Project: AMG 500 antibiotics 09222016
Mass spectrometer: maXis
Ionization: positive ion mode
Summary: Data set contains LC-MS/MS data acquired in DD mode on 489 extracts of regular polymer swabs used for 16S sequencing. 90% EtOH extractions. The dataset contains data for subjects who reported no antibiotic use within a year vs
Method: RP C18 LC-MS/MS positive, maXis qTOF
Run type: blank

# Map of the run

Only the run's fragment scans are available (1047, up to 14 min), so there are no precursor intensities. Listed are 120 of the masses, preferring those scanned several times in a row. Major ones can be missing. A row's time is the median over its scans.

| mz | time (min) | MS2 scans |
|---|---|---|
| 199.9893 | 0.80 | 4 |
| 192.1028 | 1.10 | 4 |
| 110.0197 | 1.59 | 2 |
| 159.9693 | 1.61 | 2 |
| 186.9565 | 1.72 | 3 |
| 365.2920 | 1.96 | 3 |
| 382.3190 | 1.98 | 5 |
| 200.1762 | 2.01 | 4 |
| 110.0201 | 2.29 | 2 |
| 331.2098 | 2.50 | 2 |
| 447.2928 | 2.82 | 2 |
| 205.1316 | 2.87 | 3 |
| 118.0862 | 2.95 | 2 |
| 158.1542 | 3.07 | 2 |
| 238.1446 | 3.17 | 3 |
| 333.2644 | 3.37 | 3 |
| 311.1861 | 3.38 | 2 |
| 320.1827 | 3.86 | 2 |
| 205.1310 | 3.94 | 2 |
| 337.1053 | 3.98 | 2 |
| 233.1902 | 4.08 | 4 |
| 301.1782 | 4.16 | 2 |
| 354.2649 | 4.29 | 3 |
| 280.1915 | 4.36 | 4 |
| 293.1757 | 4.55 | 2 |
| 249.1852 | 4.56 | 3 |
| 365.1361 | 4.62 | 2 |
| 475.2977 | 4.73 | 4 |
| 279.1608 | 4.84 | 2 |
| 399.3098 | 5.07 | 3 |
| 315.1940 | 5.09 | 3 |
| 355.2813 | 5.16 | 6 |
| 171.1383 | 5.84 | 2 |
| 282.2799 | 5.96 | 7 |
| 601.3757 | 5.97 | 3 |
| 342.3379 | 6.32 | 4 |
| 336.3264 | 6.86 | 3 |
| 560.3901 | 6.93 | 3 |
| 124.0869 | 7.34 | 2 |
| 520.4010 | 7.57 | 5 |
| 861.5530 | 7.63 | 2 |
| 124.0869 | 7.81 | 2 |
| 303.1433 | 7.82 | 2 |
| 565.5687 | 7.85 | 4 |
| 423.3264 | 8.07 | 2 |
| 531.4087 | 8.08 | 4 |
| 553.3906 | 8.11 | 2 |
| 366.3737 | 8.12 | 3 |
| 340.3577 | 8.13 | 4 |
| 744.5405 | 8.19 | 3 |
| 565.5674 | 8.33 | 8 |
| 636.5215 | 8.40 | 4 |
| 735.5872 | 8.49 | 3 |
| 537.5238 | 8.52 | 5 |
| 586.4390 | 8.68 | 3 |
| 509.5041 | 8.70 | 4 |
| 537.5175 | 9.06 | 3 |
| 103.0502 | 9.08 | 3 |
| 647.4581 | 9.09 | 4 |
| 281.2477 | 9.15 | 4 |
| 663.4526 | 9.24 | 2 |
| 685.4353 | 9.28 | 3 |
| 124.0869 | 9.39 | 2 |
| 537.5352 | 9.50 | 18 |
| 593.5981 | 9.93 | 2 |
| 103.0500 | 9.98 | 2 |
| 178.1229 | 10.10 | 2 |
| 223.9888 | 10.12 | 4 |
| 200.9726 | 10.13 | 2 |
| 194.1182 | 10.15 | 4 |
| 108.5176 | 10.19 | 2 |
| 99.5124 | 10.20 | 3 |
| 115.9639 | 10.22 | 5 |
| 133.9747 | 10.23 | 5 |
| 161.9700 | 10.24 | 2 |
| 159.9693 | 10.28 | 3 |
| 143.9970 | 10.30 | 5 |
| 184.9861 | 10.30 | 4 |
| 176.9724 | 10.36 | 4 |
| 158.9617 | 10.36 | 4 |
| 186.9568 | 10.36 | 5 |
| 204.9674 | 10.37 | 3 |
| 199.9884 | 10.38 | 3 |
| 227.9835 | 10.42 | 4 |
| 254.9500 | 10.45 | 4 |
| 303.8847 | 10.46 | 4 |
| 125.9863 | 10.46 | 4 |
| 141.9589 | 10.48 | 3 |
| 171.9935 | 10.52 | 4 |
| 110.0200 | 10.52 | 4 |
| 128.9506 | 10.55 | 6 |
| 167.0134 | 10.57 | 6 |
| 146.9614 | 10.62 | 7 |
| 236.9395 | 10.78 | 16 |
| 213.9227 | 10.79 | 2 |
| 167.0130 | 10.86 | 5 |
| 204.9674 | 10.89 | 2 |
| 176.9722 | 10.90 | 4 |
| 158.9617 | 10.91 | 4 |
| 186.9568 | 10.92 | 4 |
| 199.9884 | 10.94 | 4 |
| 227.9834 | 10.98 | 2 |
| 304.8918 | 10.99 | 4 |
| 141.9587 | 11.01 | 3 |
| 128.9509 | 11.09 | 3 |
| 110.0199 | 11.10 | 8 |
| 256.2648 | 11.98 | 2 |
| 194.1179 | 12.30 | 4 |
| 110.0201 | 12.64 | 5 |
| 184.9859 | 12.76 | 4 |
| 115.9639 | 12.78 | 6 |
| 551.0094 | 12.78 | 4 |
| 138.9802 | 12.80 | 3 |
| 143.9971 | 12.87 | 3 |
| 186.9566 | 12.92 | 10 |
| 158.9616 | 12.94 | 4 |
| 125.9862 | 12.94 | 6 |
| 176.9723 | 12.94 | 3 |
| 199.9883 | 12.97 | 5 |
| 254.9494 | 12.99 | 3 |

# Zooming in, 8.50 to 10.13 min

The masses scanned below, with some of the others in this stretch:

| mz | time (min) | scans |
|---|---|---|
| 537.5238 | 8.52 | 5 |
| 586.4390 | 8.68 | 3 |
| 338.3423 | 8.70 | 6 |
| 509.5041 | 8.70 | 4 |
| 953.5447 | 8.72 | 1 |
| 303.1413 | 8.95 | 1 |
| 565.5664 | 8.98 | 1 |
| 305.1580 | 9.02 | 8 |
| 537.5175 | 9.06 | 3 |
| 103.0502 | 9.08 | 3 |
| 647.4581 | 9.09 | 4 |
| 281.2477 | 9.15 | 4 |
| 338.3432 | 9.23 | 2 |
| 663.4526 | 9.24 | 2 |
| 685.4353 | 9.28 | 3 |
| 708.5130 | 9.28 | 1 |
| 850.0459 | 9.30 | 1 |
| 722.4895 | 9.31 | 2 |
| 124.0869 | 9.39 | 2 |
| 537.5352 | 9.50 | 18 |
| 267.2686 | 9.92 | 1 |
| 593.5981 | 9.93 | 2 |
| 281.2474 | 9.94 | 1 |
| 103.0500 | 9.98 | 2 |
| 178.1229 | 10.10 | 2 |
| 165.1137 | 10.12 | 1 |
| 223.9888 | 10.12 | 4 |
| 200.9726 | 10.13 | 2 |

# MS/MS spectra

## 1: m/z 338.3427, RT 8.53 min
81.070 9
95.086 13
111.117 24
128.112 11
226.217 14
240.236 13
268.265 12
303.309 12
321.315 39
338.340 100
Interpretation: A weak lead: FA 22:1 amide, C22H43NO, [M+H]+.
Peak formulas, by exact mass: 338.340: C22H44NO+ precursor | 321.315: C22H41O+ loss of NH3 | 268.265: C17H34NO+ loss of C5H10 | 226.217: C14H28NO+ | 111.117: C8H15+ | 95.086: C7H11+ | 81.070: C6H9+

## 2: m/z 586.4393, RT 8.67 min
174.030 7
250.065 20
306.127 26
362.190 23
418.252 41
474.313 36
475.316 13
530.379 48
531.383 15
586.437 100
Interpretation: Likely formula C36H60NO3P ([M+H]+, ion C36H61NO3P+).

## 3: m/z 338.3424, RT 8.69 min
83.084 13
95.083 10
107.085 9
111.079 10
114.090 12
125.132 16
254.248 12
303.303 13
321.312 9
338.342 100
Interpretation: Probably FA 22:1 amide, C22H43NO, as [M+H]+.

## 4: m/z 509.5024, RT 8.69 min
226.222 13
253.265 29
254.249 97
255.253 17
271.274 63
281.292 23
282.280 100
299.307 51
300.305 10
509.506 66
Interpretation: Likely formula C32H64N2O2 ([M+H]+, ion C32H65N2O2+). Likely class: Fatty Acyls.
Peak formulas, by exact mass: 509.506: C32H65N2O2+ precursor | 299.307: C18H39N2O+ | 282.280: C18H36NO+ | 271.274: C16H35N2O+ | 254.249: C16H32NO+ | 253.265: C16H33N2+
Ranked candidates for C32H64N2O2 [M+H]+: N-[2-(tetradecanoylamino)ethyl]hexadecanamide, CCCCCCCCCCCCCCCC(=O)NCCNC(=O)CCCCCCCCCCCCC 0.50 | other 0.50

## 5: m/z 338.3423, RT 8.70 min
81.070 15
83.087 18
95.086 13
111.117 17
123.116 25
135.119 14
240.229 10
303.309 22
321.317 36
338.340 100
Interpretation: Probably FA 22:1 amide, C22H43NO, as [M+H]+.

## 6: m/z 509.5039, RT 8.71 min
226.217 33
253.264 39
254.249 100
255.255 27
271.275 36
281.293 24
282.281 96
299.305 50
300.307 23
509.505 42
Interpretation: Likely N-[2-(tetradecanoylamino)ethyl]hexadecanamide, CCCCCCCCCCCCCCCC(=O)NCCNC(=O)CCCCCCCCCCCCC or a close isomer (C32H64N2O2, [M+H]+).
Peak formulas, by exact mass: 509.505: C32H65N2O2+ precursor | 299.305: C18H39N2O+ | 271.275: C16H35N2O+ | 254.249: C16H32NO+ | 253.264: C16H33N2+ | 226.217: C14H28NO+

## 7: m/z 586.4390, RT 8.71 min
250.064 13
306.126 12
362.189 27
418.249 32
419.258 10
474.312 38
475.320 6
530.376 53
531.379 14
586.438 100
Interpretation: Likely formula C36H60NO3P ([M+H]+, ion C36H61NO3P+). Likely class: Benzene and substituted derivatives.
Peak formulas, by exact mass: 586.438: C36H61NO3P+ precursor | 530.376: C32H53NO3P+ loss of C4H8 | 475.320: C28H46NO3P+• | 474.312: C28H45NO3P+ | 419.258: C24H38NO3P+• | 418.249: C24H37NO3P+ | 362.189: C20H29NO3P+
Ranked candidates for C36H60NO3P [M+H]+: CCCCN(CCCC)P(=O)(Oc1ccc(C(C)(C)C)cc1C(C)(C)C)Oc1ccc(C(C)(C)C)cc1C(C)(C)C (in silico) 0.11 | CC(C)(C)c1cc(C(C)(C)C)c(OP(N)(=O)Oc2c(C(C)(C)C)cc(C(C)(C)C)cc2C(C)(C)C)c(C(C)(C)C)c1 (in silico) 0.03 | other 0.86

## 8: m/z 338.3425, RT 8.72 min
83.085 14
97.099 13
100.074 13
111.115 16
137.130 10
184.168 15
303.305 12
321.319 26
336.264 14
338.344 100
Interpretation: The ion is C22H44NO+.

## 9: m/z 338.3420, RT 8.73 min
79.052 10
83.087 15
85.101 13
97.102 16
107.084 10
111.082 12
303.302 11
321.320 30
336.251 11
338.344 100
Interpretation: The ion is C22H44NO+.

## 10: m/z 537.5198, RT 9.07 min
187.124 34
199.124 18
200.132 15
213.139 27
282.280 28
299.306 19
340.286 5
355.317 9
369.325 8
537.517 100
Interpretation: No confident match or formula.

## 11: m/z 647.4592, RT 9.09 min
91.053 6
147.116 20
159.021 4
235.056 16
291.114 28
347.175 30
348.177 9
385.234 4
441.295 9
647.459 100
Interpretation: Likely formula C42H63O3P ([M+H]+, ion C42H64O3P+). Likely class: Benzene and substituted derivatives. This scan alone may not settle the call.
Peak formulas, by exact mass: 647.459: C42H64O3P+ precursor | 347.175: C20H28O3P+ | 291.114: C16H20O3P+ | 159.021: C6H8O3P+ | 147.116: C11H15+ | 91.053: C7H7+

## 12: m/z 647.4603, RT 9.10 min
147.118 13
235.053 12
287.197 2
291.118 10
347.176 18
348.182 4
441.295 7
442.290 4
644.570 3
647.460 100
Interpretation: Ion formula probably C42H64O3P+. This scan alone may not settle the call.

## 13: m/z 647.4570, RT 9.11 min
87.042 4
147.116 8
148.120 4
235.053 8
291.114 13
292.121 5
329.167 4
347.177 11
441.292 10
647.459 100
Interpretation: Ion formula probably C42H64O3P+. This scan alone may not settle the call.

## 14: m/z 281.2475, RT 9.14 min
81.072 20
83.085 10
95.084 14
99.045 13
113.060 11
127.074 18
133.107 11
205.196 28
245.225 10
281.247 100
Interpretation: The ion is C18H33O2+.

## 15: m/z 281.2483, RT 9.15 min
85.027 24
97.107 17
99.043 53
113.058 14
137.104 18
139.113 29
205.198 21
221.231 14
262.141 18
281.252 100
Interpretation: Unknown.

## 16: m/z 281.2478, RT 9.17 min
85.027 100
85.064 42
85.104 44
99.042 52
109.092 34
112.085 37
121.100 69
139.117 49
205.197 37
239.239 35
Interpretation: No confident match or formula.

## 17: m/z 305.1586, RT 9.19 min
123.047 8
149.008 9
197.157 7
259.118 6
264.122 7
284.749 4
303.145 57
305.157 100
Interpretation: Candidate ion formulas, none certain: C14H25O7+ 0.23. Mass differences fit C2H6O to 259.118.

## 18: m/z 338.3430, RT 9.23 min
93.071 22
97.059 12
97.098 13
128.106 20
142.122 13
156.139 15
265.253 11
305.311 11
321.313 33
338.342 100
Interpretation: A weak lead: FA 22:1 amide, C22H43NO, [M+H]+.

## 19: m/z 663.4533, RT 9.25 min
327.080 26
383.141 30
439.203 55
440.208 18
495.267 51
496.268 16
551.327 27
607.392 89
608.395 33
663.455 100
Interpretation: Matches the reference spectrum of Tris(2,4-di-tert-butylphenyl)phosphate. Formula C42H63O4P, ion [M+H]+, structure CC(C)(C)c1ccc(OP(=O)(Oc2ccc(C(C)(C)C)cc2C(C)(C)C)Oc2ccc(C(C)(C)C)cc2C(C)(C)C)c(C(C)(C)C)c1.
Peak formulas, by exact mass: 663.455: C42H64O4P+ precursor | 607.392: C38H56O4P+ loss of C4H8 | 551.327: C34H48O4P+ | 495.267: C30H40O4P+ | 439.203: C26H32O4P+ | 383.141: C22H24O4P+

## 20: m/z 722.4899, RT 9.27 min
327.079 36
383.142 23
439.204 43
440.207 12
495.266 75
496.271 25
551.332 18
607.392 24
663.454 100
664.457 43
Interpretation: Ion formula probably C44H69NO5P+.
Peak formulas, by exact mass: 663.454: C42H64O4P+ loss of C2H5NO | 607.392: C38H56O4P+ | 495.266: C30H40O4P+ | 439.204: C26H32O4P+

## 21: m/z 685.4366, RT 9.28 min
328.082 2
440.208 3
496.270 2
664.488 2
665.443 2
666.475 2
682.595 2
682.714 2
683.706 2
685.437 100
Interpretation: Elutes with scan 19, and together they fit one molecule, C42H63O4P, as [M+H]+ there and [M+Na]+ here. So this ion is probably C42H63NaO4P+.

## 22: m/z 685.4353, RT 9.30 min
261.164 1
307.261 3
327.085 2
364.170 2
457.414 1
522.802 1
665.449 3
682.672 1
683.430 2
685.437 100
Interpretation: Comes out with scan 19, and together they fit one molecule, C42H63O4P, as [M+H]+ there and [M+Na]+ here. That would make the ion C42H63NaO4P+.

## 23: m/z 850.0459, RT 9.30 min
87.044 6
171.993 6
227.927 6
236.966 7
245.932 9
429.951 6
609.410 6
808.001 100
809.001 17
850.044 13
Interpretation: Mass differences fit C3H6 to 808.001.

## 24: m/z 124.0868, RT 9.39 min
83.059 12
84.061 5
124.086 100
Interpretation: Ion formula probably C6H10N3+. Possibly formed in the source.
Peak formulas, by exact mass: 124.086: C6H10N3+ precursor | 83.059: C4H7N2+ loss of C2H3N

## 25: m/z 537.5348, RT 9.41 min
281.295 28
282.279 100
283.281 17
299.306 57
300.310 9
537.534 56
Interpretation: Tentatively N-[2-(hexadecanoylamino)ethyl]hexadecanamide, CCCCCCCCCCCCCCCC(=O)NCCNC(=O)CCCCCCCCCCCCCCC or a related isomer (C34H68N2O2, [M+H]+). Likely class: Fatty Acyls.
Peak formulas, by exact mass: 537.534: C34H69N2O2+ precursor | 299.306: C18H39N2O+ | 282.279: C18H36NO+ | 281.295: C18H37N2+

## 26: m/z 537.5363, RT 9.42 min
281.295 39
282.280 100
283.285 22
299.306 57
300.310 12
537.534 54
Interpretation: Tentatively N-[2-(hexadecanoylamino)ethyl]hexadecanamide, CCCCCCCCCCCCCCCC(=O)NCCNC(=O)CCCCCCCCCCCCCCC or a related isomer (C34H68N2O2, [M+H]+). Likely class: Fatty Acyls.
Peak formulas, by exact mass: 537.534: C34H69N2O2+ precursor | 299.306: C18H39N2O+ | 282.280: C18H36NO+ | 281.295: C18H37N2+

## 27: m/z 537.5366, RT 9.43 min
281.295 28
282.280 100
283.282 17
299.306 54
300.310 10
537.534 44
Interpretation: Tentatively N-[2-(hexadecanoylamino)ethyl]hexadecanamide, CCCCCCCCCCCCCCCC(=O)NCCNC(=O)CCCCCCCCCCCCCCC or a related isomer (C34H68N2O2, [M+H]+). Likely class: Fatty Acyls.
Peak formulas, by exact mass: 537.534: C34H69N2O2+ precursor | 299.306: C18H39N2O+ | 282.280: C18H36NO+ | 281.295: C18H37N2+

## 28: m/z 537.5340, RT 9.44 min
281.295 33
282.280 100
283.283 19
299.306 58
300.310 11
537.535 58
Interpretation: Tentatively N-[2-(hexadecanoylamino)ethyl]hexadecanamide, CCCCCCCCCCCCCCCC(=O)NCCNC(=O)CCCCCCCCCCCCCCC or a related isomer (C34H68N2O2, [M+H]+). Likely class: Fatty Acyls.
Peak formulas, by exact mass: 537.535: C34H69N2O2+ precursor | 299.306: C18H39N2O+ | 282.280: C18H36NO+ | 281.295: C18H37N2+

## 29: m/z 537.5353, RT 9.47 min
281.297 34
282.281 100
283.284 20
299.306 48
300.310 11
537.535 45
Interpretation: Tentatively N-[2-(hexadecanoylamino)ethyl]hexadecanamide, CCCCCCCCCCCCCCCC(=O)NCCNC(=O)CCCCCCCCCCCCCCC or a related isomer (C34H68N2O2, [M+H]+).
Peak formulas, by exact mass: 537.535: C34H69N2O2+ precursor | 299.306: C18H39N2O+ | 282.281: C18H36NO+ | 281.297: C18H37N2+

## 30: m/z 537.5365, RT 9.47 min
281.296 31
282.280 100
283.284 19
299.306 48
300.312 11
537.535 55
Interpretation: Tentatively N-[2-(hexadecanoylamino)ethyl]hexadecanamide, CCCCCCCCCCCCCCCC(=O)NCCNC(=O)CCCCCCCCCCCCCCC or a related isomer (C34H68N2O2, [M+H]+). Likely class: Fatty Acyls.
Peak formulas, by exact mass: 537.535: C34H69N2O2+ precursor | 299.306: C18H39N2O+ | 282.280: C18H36NO+ | 281.296: C18H37N2+

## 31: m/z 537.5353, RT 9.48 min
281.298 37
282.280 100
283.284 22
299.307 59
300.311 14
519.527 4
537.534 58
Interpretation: Tentatively N-[2-(hexadecanoylamino)ethyl]hexadecanamide, CCCCCCCCCCCCCCCC(=O)NCCNC(=O)CCCCCCCCCCCCCCC or a related isomer (C34H68N2O2, [M+H]+). Likely class: Fatty Acyls.
Peak formulas, by exact mass: 537.534: C34H69N2O2+ precursor | 519.527: C34H67N2O+ loss of H2O | 299.307: C18H39N2O+ | 282.280: C18H36NO+

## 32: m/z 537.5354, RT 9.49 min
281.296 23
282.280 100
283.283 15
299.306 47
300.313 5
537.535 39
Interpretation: Tentatively N-[2-(hexadecanoylamino)ethyl]hexadecanamide, CCCCCCCCCCCCCCCC(=O)NCCNC(=O)CCCCCCCCCCCCCCC or a related isomer (C34H68N2O2, [M+H]+).
Peak formulas, by exact mass: 537.535: C34H69N2O2+ precursor | 299.306: C18H39N2O+ | 282.280: C18H36NO+ | 281.296: C18H37N2+

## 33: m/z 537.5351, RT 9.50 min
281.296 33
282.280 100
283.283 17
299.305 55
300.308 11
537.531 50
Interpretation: Tentatively N-[2-(hexadecanoylamino)ethyl]hexadecanamide, CCCCCCCCCCCCCCCC(=O)NCCNC(=O)CCCCCCCCCCCCCCC or a related isomer (C34H68N2O2, [M+H]+). Likely class: Fatty Acyls.
Peak formulas, by exact mass: 537.531: C34H69N2O2+ precursor | 299.305: C18H39N2O+ | 282.280: C18H36NO+ | 281.296: C18H37N2+

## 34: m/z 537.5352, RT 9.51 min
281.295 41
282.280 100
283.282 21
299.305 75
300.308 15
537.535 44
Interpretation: Tentatively N-[2-(hexadecanoylamino)ethyl]hexadecanamide, CCCCCCCCCCCCCCCC(=O)NCCNC(=O)CCCCCCCCCCCCCCC or a related isomer (C34H68N2O2, [M+H]+). Likely class: Fatty Acyls. This scan alone may not settle the call.
Peak formulas, by exact mass: 537.535: C34H69N2O2+ precursor | 299.305: C18H39N2O+ | 282.280: C18H36NO+ | 281.295: C18H37N2+

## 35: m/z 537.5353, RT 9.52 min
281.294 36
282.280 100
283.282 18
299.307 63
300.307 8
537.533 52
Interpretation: Tentatively N-[2-(hexadecanoylamino)ethyl]hexadecanamide, CCCCCCCCCCCCCCCC(=O)NCCNC(=O)CCCCCCCCCCCCCCC or a related isomer (C34H68N2O2, [M+H]+). Likely class: Fatty Acyls.
Peak formulas, by exact mass: 537.533: C34H69N2O2+ precursor | 299.307: C18H39N2O+ | 282.280: C18H36NO+ | 281.294: C18H37N2+

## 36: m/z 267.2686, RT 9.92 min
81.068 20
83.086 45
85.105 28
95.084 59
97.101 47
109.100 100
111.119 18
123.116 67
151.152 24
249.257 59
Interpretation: The ion is C18H35O+. This scan alone may not settle the call.

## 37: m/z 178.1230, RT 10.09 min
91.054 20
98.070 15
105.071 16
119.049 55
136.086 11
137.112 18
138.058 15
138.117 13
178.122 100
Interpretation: The ion is C11H16NO+.
Peak formulas, by exact mass: 178.122: C11H16NO+ precursor | 119.049: C8H7O+ loss of C3H9N | 105.071: C8H9+ loss of C3H7NO | 91.054: C7H7+ loss of C4H9NO

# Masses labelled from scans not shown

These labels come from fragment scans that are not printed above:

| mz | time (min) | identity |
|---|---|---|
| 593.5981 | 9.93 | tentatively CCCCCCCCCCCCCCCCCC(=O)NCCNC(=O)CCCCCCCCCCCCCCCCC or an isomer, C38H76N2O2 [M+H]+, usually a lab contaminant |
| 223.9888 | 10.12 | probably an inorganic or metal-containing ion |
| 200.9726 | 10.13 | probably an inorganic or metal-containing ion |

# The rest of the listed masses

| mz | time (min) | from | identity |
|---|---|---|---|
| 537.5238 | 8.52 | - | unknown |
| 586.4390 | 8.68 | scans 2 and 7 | probably C36H60NO3P [M+H]+ |
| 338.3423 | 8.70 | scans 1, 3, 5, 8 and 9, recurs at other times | likely FA 22:1 amide, C22H43NO [M+H]+, usually a lab contaminant (perhaps background, or a peak's tail) |
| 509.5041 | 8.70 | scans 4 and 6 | likely N-[2-(tetradecanoylamino)ethyl]hexadecanamide or an isomer, C32H64N2O2 [M+H]+, usually a lab contaminant |
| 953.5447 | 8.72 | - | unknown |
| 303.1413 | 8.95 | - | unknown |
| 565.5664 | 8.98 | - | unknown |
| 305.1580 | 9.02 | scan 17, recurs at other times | unknown (perhaps background, or a peak's tail) |
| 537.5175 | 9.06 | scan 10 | unknown |
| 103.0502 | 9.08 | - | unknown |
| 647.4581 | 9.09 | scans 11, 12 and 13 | probably C42H63O3P [M+H]+ |
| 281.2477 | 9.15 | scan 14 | probably C18H33O2+ |
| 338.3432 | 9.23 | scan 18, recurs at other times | tentatively FA 22:1 amide, C22H43NO [M+H]+, usually a lab contaminant (perhaps background, or a peak's tail) |
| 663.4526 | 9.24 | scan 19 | putatively Tris(2,4-di-tert-butylphenyl)phosphate, C42H63O4P [M+H]+, usually a lab contaminant |
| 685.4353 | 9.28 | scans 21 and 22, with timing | probably [M+Na]+ of the molecule that gives 663.4526 (putatively Tris(2,4-di-tert-butylphenyl)phosphate), usually a lab contaminant |
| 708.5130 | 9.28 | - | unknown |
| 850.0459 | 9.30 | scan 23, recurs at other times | unknown (perhaps background, or a peak's tail) |
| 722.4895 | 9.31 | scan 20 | tentatively C44H69NO5P+ |
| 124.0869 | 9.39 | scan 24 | tentatively C6H10N3+ |
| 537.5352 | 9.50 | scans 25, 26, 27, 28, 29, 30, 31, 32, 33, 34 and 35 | tentatively N-[2-(hexadecanoylamino)ethyl]hexadecanamide or an isomer, C34H68N2O2 [M+H]+, usually a lab contaminant |
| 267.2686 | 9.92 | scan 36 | probably C18H35O+ |
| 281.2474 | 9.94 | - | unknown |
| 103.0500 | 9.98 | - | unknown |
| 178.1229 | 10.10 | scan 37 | C11H16NO+ |
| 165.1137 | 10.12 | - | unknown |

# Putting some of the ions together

- At 9.24 min, 2 masses probably come from one molecule, putatively Tris(2,4-di-tert-butylphenyl)phosphate (C42H63O4P), usually a lab contaminant: 663.4526 [M+H]+ and 685.4353 [M+Na]+.